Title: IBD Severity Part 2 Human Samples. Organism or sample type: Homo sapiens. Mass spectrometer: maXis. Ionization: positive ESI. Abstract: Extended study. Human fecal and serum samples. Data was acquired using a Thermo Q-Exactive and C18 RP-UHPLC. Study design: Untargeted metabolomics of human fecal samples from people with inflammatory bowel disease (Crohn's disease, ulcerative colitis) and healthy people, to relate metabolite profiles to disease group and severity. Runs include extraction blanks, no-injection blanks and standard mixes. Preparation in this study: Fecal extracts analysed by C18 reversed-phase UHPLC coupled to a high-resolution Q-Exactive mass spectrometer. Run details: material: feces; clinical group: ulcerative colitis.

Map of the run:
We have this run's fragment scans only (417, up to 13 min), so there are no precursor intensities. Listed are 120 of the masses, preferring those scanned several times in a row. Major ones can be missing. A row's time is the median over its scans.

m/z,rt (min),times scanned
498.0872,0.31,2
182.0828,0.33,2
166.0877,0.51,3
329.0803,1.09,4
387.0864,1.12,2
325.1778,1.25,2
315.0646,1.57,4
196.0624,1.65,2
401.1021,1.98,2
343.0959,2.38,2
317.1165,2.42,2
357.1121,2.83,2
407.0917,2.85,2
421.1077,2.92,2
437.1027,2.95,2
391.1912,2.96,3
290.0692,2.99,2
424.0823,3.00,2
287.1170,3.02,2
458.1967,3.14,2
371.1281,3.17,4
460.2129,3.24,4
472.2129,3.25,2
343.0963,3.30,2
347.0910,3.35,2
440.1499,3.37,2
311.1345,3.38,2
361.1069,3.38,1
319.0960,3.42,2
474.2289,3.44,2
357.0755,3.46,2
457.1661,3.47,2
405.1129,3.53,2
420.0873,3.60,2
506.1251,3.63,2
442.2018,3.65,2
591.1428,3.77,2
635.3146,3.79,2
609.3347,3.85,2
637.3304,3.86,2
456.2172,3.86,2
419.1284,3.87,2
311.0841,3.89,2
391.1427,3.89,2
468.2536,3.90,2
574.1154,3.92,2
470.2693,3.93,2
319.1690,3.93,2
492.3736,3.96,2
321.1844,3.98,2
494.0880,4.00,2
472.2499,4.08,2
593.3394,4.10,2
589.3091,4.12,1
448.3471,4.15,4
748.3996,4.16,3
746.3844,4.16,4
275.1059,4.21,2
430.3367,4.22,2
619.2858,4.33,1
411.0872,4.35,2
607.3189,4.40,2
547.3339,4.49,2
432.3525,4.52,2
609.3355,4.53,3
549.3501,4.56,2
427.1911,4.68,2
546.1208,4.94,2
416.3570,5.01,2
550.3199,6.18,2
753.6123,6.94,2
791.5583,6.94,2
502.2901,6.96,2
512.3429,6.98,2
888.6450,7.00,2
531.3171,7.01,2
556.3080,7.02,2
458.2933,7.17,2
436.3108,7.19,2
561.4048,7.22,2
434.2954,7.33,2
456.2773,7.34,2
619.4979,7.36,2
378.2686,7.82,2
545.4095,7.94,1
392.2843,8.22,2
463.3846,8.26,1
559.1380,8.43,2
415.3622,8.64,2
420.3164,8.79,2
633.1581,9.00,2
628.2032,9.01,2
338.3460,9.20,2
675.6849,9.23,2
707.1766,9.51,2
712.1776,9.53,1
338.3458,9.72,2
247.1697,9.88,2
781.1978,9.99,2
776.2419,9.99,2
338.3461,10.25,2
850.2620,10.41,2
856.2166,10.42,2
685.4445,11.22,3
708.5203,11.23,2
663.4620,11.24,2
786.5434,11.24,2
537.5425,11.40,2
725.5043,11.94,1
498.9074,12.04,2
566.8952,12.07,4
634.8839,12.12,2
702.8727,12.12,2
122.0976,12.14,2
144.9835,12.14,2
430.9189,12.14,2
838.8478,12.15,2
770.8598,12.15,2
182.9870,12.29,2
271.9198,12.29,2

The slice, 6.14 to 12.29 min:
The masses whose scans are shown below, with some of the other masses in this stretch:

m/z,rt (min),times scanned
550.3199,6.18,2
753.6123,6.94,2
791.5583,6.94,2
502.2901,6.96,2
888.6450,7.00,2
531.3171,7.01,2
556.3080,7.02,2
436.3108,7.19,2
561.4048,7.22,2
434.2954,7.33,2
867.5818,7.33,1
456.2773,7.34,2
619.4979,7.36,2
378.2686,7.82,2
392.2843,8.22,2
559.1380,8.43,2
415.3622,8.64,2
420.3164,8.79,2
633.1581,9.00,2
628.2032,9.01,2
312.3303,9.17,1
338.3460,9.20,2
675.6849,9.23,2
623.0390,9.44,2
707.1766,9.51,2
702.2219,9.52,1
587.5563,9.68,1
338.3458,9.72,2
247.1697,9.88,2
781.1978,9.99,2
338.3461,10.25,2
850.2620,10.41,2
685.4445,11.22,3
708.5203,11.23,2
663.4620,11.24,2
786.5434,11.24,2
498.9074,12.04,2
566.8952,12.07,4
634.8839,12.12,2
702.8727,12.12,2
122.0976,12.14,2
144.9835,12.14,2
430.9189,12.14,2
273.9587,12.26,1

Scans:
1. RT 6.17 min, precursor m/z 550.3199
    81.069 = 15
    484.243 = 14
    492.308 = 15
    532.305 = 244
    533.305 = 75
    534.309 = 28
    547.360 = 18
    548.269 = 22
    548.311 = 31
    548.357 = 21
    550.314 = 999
C31H45NNaO6+; most likely C31H45NO6 as [M+Na]+. No structure assigned. Estimated probability 0.93.
Candidates for C31H45NO6 [M+Na]+, with the chance of each: CC(CCC(=O)Nc1ccc(O)c(C(=O)O)c1)C1CCC2C3CCC4CC(O)CCC4(C)C3CC(O)C12C (in silico): 14% | CC(CCC(=O)Nc1ccc(O)c(C(=O)O)c1)C1CCC2C3C(O)CC4CC(O)CCC4(C)C3CCC12C: 10% | other: 76%
Peak assignments: 532.305 C31H43NNaO5+

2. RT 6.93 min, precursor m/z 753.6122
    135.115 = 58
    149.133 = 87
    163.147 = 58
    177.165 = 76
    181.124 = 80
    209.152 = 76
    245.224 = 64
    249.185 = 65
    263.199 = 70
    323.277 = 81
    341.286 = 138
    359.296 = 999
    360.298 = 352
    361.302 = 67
The ion is C48H81O6+. Estimated probability 1.00.
Peak assignments: 359.296 C24H39O2+ | 263.199 C17H27O2+ | 249.185 C16H25O2+ | 245.224 C18H29+ | 209.152 C13H21O2+ | 177.165 C13H21+ | 163.147 C12H19+ | 149.133 C11H17+ | 135.115 C10H15+

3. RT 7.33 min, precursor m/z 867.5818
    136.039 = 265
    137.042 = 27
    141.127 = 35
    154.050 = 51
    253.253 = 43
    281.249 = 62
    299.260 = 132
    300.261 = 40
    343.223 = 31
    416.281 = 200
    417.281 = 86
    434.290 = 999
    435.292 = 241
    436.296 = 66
Best ion formula, uncertain: C50H79N2O10+. Estimated probability 0.83.
Peak assignments: 434.290 C25H40NO5+ | 281.249 C18H33O2+ | 253.253 C17H33O+ | 154.050 C7H8NO3+ | 136.039 C7H6NO2+

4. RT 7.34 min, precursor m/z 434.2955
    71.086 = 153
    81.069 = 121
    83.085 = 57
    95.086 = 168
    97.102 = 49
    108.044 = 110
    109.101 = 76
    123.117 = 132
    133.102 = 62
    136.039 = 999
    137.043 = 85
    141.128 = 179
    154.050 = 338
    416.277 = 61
C25H40NO5+; most likely C25H39NO5 as [M+H]+. No structure assigned. Estimated probability 0.97.
Peak assignments: 416.277 C25H38NO4+ | 154.050 C7H8NO3+ | 141.128 C9H17O+ | 136.039 C7H6NO2+ | 123.117 C9H15+ | 109.101 C8H13+ | 108.044 C6H6NO+ | 97.102 C7H13+ | 95.086 C7H11+ | 83.085 C6H11+ | 81.069 C6H9+ | 71.086 C5H11+

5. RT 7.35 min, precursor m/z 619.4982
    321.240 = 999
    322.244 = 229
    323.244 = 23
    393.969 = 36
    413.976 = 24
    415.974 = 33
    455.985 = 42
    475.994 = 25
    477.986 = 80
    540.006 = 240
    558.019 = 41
The ion is C36H68NaO6+. Estimated probability 0.90.

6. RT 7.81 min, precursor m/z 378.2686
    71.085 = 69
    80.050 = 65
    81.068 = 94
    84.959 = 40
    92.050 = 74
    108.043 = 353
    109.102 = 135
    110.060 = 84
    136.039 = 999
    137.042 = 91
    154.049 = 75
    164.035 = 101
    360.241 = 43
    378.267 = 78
C22H36NO4+; most likely C22H35NO4 as [M+H]+. No structure assigned. Estimated probability 0.91. Likely class: Benzene and substituted derivatives. A better scan would help confirm this.
Candidates for C22H35NO4 [M+H]+, with the chance of each: CCCCCCCCCCCCCCC(=O)Nc1ccc(O)c(C(=O)O)c1 (in silico): 14% | other: 86%
Peak assignments: 164.035 C8H6NO3+ | 154.049 C7H8NO3+ | 136.039 C7H6NO2+ | 110.060 C6H8NO+ | 109.102 C8H13+ | 108.043 C6H6NO+ | 92.050 C6H6N+ | 81.068 C6H9+ | 80.050 C5H6N+ | 71.085 C5H11+

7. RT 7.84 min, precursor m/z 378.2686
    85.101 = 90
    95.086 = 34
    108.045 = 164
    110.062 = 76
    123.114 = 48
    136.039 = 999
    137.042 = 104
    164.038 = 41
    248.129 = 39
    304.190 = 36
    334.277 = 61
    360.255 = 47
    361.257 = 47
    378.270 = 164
C22H36NO4+; most likely C22H35NO4 as [M+H]+. No structure assigned. Estimated probability 0.97.
Candidates for C22H35NO4 [M+H]+, with the chance of each: CCCCCCCCCCCCCCC(=O)Nc1ccc(O)c(C(=O)O)c1 (in silico): 15% | other: 85%
Peak assignments: 360.255 C22H34NO3+ | 136.039 C7H6NO2+ | 123.114 C9H15+ | 108.045 C6H6NO+ | 85.101 C6H13+

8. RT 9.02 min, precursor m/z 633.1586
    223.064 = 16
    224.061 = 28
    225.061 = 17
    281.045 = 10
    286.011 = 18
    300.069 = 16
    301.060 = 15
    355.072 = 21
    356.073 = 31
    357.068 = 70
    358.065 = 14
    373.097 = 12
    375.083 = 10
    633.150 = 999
Reads as siloxane background ion. A better scan would help confirm this. Estimated probability 0.93.

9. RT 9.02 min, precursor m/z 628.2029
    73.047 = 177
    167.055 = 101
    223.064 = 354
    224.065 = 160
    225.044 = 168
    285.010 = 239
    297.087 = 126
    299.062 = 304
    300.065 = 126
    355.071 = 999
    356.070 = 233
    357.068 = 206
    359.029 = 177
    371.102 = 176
Reads as siloxane background ion. A better scan would help confirm this. Estimated probability 0.90.

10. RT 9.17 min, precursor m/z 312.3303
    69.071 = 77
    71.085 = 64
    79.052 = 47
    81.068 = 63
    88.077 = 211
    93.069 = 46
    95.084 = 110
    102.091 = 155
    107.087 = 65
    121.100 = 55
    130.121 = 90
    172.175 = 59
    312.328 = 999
Best ion formula, uncertain: C20H42NO+. A better scan would help confirm this. Estimated probability 0.64.
Candidates for C20H41NO [M+H]+, with the chance of each: Icosanamide, CCCCCCCCCCCCCCCCCCCC(N)=O: 13% | other: 87%
Peak assignments: 312.328 C20H42NO+ (precursor) | 130.121 C7H16NO+ | 121.100 C9H13+ | 102.091 C5H12NO+ | 95.084 C7H11+ | 93.069 C7H9+ | 88.077 C4H10NO+ | 81.068 C6H9+ | 79.052 C6H7+ | 71.085 C5H11+ | 69.071 C5H9+

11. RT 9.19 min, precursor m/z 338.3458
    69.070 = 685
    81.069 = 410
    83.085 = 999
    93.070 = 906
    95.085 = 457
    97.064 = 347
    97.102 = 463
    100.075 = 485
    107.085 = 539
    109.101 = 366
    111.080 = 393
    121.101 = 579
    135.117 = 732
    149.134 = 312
C22H44NO+; most likely C22H43NO as [M+H]+. No structure assigned. A better scan would help confirm this. Estimated probability 0.83.
Peak assignments: 135.117 C10H15+ | 121.101 C9H13+ | 111.080 C7H11O+ | 109.101 C8H13+ | 107.085 C8H11+ | 100.075 C5H10NO+ | 97.102 C7H13+ | 97.064 C6H9O+ | 95.085 C7H11+ | 93.070 C7H9+ | 83.085 C6H11+ | 81.069 C6H9+ | 69.070 C5H9+

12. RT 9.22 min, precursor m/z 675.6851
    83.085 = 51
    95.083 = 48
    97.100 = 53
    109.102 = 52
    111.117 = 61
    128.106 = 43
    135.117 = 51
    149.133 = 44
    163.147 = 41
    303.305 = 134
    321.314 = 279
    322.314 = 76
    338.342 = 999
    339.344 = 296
Comes out with scan 11, and together they fit one molecule, C22H43NO, as [M+H]+ there and [2M+H]+ here. That would make the ion C44H87N2O2+.
Peak assignments: 338.342 C22H44NO+ | 321.314 C22H41O+ | 303.305 C22H39+ | 163.147 C12H19+ | 149.133 C11H17+ | 135.117 C10H15+ | 128.106 C7H14NO+ | 111.117 C8H15+ | 109.102 C8H13+ | 97.100 C7H13+ | 95.083 C7H11+ | 83.085 C6H11+

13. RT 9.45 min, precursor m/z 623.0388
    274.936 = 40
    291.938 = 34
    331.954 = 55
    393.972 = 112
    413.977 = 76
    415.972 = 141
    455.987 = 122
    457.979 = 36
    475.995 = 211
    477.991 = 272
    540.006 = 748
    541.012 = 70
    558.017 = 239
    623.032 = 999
Reads as inorganic or metal-containing ion. A better scan would help confirm this. Estimated probability 0.77.

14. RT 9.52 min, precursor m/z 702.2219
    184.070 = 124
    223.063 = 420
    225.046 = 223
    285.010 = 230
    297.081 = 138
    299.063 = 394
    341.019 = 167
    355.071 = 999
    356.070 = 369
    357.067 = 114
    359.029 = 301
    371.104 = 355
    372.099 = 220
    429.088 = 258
Reads as siloxane background ion. Estimated probability 0.95.

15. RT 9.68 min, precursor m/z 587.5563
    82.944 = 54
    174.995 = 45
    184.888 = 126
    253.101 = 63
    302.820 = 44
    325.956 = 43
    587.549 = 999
The ion is C36H72N2NaO2+. This ion alone may not settle the call.

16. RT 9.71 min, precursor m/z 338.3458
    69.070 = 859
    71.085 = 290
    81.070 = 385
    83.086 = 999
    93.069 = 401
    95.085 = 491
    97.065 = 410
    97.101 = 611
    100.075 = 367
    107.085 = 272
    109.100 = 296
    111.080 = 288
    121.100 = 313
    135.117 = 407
Likely the lipid FA 22:1 amide (C22H43NO, [M+H]+). Estimated probability 0.83.
Peak assignments: 135.117 C10H15+ | 121.100 C9H13+ | 111.080 C7H11O+ | 109.100 C8H13+ | 107.085 C8H11+ | 100.075 C5H10NO+ | 97.101 C7H13+ | 97.065 C6H9O+ | 95.085 C7H11+ | 93.069 C7H9+ | 83.086 C6H11+ | 81.070 C6H9+ | 71.085 C5H11+ | 69.070 C5H9+

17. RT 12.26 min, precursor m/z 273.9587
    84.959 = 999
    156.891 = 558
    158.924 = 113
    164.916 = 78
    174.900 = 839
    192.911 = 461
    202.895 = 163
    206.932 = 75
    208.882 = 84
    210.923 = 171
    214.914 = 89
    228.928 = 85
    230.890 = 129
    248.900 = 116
Reads as inorganic or metal-containing ion. Estimated probability 0.80.

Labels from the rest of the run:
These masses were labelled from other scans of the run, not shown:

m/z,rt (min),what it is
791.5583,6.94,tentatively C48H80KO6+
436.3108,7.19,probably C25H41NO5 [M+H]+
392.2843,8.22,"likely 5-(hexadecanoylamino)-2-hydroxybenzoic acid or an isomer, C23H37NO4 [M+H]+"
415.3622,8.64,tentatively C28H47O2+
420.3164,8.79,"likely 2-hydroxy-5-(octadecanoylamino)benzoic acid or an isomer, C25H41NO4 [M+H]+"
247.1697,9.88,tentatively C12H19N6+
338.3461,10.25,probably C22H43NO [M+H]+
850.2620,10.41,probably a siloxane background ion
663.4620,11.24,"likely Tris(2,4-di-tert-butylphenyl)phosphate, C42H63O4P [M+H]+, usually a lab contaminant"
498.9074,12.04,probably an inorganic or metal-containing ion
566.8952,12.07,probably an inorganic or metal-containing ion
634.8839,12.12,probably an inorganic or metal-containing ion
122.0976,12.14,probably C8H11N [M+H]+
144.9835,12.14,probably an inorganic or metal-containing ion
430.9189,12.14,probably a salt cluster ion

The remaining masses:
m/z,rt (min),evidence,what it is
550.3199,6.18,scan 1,probably C31H45NO6 [M+Na]+
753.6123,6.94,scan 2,C48H81O6+
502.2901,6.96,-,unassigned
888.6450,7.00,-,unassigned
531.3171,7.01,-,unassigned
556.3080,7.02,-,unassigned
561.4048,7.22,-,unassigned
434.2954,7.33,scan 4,probably C25H39NO5 [M+H]+
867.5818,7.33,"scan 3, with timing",probably [2M+H]+ of the molecule that gives 434.2954 (C25H39NO5)
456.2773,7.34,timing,probably [M+Na]+ of the molecule that gives 434.2954 (C25H39NO5)
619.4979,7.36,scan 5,C36H68NaO6+
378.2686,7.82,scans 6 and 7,probably C22H35NO4 [M+H]+
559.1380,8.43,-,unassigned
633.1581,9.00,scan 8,probably a siloxane background ion
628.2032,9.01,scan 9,probably a siloxane background ion
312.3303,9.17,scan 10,tentatively C20H42NO+
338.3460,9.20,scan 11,probably C22H43NO [M+H]+
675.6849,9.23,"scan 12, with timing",probably [2M+H]+ of the molecule that gives 338.3460 (C22H43NO)
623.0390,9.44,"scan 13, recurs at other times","probably an inorganic or metal-containing ion (perhaps background, or a peak's tail)"
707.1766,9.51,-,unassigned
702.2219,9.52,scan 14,probably a siloxane background ion
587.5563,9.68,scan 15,probably C36H72N2NaO2+
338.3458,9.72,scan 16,"likely FA 22:1 amide, C22H43NO [M+H]+, usually a lab contaminant"
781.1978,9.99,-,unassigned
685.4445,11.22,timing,"probably [M+Na]+ of the molecule that gives 663.4620 (likely Tris(2,4-di-tert-butylphenyl)phosphate), usually a lab contaminant"
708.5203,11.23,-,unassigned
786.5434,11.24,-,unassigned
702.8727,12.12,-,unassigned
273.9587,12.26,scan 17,probably an inorganic or metal-containing ion

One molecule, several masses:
- At 7.33 min, 3 masses probably come from one molecule, C25H39NO5: 434.2954 [M+H]+, 456.2773 [M+Na]+ and 867.5818 [2M+H]+.
- At 9.20 min, 2 masses probably come from one molecule, C22H43NO: 338.3460 [M+H]+ and 675.6849 [2M+H]+.
- At 11.24 min, 2 masses probably come from one molecule, likely Tris(2,4-di-tert-butylphenyl)phosphate (C42H63O4P), usually a lab contaminant: 663.4620 [M+H]+ and 685.4445 [M+Na]+.